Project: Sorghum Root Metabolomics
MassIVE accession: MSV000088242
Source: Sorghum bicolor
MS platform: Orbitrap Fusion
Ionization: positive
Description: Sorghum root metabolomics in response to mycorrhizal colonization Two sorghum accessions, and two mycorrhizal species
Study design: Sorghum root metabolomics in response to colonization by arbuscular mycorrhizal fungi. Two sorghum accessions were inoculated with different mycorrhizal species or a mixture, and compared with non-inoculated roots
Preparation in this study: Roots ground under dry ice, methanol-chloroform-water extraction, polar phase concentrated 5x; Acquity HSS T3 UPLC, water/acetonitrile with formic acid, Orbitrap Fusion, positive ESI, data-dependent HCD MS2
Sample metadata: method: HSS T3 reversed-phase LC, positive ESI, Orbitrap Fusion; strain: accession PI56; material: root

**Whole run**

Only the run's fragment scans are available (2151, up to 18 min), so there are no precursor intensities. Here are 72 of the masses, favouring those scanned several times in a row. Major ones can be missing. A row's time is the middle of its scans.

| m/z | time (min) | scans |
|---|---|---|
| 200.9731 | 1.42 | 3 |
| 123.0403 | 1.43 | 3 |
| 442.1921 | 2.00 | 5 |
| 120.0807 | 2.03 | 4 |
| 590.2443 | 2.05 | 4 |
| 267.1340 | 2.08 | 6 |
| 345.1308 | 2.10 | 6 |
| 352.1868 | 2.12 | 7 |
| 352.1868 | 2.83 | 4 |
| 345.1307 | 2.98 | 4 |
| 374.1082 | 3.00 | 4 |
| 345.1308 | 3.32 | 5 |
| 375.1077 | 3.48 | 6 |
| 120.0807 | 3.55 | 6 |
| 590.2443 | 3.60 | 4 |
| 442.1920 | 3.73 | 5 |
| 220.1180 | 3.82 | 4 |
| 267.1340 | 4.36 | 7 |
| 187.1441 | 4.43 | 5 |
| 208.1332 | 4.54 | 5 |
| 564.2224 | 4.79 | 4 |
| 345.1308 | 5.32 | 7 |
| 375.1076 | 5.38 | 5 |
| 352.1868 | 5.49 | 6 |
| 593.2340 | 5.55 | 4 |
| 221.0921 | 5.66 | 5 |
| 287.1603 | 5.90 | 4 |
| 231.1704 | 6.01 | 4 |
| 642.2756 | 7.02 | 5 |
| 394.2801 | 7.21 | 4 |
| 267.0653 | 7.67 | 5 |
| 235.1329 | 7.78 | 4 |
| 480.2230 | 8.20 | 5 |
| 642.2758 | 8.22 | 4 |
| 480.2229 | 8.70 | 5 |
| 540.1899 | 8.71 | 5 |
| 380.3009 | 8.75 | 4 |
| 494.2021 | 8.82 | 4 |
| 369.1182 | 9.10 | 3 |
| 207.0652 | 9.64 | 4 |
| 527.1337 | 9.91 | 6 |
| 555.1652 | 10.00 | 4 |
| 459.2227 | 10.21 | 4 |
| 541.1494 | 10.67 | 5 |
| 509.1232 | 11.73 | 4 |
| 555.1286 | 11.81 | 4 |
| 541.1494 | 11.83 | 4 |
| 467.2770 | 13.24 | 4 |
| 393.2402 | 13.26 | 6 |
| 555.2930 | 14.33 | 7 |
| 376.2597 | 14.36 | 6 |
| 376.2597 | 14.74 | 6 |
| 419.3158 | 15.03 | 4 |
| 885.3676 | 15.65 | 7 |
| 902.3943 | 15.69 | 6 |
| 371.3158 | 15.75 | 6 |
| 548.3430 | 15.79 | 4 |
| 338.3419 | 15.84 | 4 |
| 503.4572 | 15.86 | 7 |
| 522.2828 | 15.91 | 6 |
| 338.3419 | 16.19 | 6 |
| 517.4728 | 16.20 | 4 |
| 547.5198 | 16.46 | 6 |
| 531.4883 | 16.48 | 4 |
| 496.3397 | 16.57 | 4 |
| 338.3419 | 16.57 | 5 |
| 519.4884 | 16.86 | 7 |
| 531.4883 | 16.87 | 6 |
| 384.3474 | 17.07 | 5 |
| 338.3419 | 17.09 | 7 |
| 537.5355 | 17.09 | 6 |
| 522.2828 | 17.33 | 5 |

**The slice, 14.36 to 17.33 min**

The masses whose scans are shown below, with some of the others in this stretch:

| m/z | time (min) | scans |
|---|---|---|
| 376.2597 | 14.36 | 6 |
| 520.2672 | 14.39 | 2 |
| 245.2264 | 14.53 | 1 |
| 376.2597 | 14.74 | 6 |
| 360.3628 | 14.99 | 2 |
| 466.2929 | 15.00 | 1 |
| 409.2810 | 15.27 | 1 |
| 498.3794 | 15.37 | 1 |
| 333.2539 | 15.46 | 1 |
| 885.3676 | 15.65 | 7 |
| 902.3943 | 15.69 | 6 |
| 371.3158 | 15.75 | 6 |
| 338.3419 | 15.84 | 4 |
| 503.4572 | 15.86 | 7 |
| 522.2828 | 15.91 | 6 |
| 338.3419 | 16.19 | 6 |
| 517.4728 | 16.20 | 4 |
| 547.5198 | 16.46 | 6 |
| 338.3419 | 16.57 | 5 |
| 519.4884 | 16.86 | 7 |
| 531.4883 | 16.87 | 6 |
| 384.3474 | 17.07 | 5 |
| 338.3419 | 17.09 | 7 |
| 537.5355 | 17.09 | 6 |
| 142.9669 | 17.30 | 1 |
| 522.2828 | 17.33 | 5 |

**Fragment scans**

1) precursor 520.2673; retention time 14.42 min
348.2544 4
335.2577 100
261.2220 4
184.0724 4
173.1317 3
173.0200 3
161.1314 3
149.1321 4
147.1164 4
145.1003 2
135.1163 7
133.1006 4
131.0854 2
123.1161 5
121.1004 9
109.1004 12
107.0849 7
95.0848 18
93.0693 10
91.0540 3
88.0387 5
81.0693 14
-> The ion is C24H43NO9P+. Estimated probability 0.99. Class: Glycerophospholipids.
Peaks: 335.2577: C21H35O3+; 149.1321: C11H17+; 135.1163: C10H15+; 133.1006: C10H13+; 123.1161: C9H15+; 121.1004: C9H13+; 109.1004: C8H13+; 107.0849: C8H11+; 95.0848: C7H11+; 93.0693: C7H9+; 88.0387: C3H6NO2+; 81.0693: C6H9+

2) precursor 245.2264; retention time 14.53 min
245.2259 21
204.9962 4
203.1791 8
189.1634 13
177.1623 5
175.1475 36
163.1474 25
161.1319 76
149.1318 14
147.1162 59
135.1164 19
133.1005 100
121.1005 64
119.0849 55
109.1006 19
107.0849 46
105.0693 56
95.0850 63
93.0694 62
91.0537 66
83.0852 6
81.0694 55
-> The ion is C18H29+. Estimated probability 1.00.
Peaks: 245.2259: C18H29+ (precursor); 203.1791: C15H23+ loss of C3H6; 189.1634: C14H21+ loss of C4H8; 177.1623: C13H21+ loss of C5H8; 175.1475: C13H19+ loss of C5H10; 163.1474: C12H19+ loss of C6H10; 161.1319: C12H17+ loss of C6H12; 149.1318: C11H17+ loss of C7H12; 147.1162: C11H15+ loss of C7H14; 135.1164: C10H15+; 133.1005: C10H13+; 121.1005: C9H13+; 119.0849: C9H11+; 109.1006: C8H13+; 107.0849: C8H11+; 105.0693: C8H9+; 95.0850: C7H11+; 93.0694: C7H9+; 91.0537: C7H7+; 83.0852: C6H11+; 81.0694: C6H9+

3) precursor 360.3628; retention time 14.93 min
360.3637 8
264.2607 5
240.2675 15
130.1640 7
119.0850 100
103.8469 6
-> The ion is C25H46N+. Estimated probability 1.00. Class: Benzene and substituted derivatives.
Peaks: 360.3637: C25H46N+ (precursor); 240.2675: C16H34N+; 119.0850: C9H11+

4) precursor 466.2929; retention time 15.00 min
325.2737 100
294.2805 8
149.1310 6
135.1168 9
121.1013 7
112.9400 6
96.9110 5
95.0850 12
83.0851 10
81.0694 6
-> lysophosphatidylethanolamine; LPE 17:1; C22H44NO7P; [M+H]+.
Peaks: 149.1310: C11H17+; 135.1168: C10H15+; 121.1013: C9H13+; 95.0850: C7H11+; 83.0851: C6H11+; 81.0694: C6H9+

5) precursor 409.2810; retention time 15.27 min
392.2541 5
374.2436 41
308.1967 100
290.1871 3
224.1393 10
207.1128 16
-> Tentative composition C21H37N4O4+. Estimated probability 0.57.
Peaks: 392.2541: C21H34N3O4+ loss of NH3; 374.2436: C21H32N3O3+ loss of H2O + NH3; 224.1393: C11H18N3O2+; 207.1128: C11H15N2O2+

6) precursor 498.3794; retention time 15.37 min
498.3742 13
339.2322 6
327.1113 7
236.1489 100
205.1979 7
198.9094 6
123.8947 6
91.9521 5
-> Ranked ion formulas (unconfirmed): C28H52NO6+, score 0.28. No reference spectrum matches.

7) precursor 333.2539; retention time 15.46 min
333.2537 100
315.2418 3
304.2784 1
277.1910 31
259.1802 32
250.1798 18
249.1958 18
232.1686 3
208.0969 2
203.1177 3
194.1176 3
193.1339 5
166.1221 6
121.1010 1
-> Likely formula C20H32N2O2 ([M+H]+, ion C20H33N2O2+). Estimated probability 0.99. Class: Benzene and substituted derivatives.
Peaks: 333.2537: C20H33N2O2+ (precursor); 315.2418: C20H31N2O+ loss of H2O; 277.1910: C16H25N2O2+ loss of C4H8; 259.1802: C16H23N2O+ loss of C4H10O; 250.1798: C15H24NO2+ loss of C5H9N; 249.1958: C15H25N2O+ loss of C5H8O; 232.1686: C15H22NO+; 203.1177: C12H15N2O+; 194.1176: C11H16NO2+; 166.1221: C10H16NO+; 121.1010: C9H13+
Candidates for C20H32N2O2 [M+H]+, with the chance of each: CC(C)(C)C(=O)Nc1cc(NC(=O)C(C)(C)C)cc(C(C)(C)C)c1 (in silico), p=20%; not listed, p=80%

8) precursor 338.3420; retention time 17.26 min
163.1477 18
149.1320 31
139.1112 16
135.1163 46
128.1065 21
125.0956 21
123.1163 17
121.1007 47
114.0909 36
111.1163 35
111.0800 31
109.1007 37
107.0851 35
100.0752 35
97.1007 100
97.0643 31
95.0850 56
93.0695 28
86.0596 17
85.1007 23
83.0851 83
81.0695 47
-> Likely formula C22H43NO ([M+H]+, ion C22H44NO+). Estimated probability 0.97. Class: Fatty Acyls.
Peaks: 163.1477: C12H19+; 149.1320: C11H17+; 139.1112: C9H15O+; 135.1163: C10H15+; 128.1065: C7H14NO+; 125.0956: C8H13O+; 123.1163: C9H15+; 121.1007: C9H13+; 114.0909: C6H12NO+; 111.1163: C8H15+; 111.0800: C7H11O+; 109.1007: C8H13+; 107.0851: C8H11+; 100.0752: C5H10NO+; 97.1007: C7H13+; 97.0643: C6H9O+; 95.0850: C7H11+; 93.0695: C7H9+; 86.0596: C4H8NO+; 85.1007: C6H13+; 83.0851: C6H11+; 81.0695: C6H9+

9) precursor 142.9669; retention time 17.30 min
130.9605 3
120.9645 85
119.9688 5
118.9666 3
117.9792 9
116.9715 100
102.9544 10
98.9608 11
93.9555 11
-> Reads as inorganic or metal-containing ion. Estimated probability 0.65.

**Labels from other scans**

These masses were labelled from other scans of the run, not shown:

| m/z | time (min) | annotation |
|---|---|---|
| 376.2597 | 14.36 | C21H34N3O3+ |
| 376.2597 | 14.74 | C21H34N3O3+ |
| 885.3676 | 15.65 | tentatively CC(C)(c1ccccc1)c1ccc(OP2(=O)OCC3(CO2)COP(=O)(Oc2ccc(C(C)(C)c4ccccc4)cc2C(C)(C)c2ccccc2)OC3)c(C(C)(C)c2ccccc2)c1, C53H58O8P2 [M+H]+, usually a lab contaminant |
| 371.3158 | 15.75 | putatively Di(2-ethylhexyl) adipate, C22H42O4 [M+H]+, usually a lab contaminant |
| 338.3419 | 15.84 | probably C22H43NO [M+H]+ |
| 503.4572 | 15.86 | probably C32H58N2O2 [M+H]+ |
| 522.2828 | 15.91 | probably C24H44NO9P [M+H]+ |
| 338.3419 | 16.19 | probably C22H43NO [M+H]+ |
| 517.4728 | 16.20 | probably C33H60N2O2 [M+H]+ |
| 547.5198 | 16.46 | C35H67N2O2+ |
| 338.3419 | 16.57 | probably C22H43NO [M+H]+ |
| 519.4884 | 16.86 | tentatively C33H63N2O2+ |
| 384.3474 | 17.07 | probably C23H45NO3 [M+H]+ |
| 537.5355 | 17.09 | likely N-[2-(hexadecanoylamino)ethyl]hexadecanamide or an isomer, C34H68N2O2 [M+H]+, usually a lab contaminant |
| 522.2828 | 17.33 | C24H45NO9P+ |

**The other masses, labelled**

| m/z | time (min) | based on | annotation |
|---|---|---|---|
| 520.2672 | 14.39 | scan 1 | C24H43NO9P+ |
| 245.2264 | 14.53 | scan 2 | C18H29+ |
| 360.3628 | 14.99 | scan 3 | C25H46N+ |
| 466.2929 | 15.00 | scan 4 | LPE 17:1, C22H44NO7P [M+H]+ |
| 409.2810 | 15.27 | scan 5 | tentatively C21H37N4O4+ |
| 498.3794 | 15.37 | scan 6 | unassigned |
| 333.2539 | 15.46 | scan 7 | probably C20H32N2O2 [M+H]+ |
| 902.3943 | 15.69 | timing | probably [M+NH4]+ of the molecule that gives 885.3676 (C53H58O8P2), usually a lab contaminant |
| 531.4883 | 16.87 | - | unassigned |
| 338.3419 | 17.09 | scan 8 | probably C22H43NO [M+H]+ |
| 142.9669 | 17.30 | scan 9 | probably an inorganic or metal-containing ion |

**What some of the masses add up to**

- At 15.65 min, 2 masses probably come from one molecule, tentatively CC(C)(c1ccccc1)c1ccc(OP2(=O)OCC3(CO2)COP(=O)(Oc2ccc(C(C)(C)c4ccccc4)cc2C(C)(C)c2ccccc2)OC3)c(C(C)(C)c2ccccc2)c1 (C53H58O8P2), usually a lab contaminant: 885.3676 [M+H]+ and 902.3943 [M+NH4]+.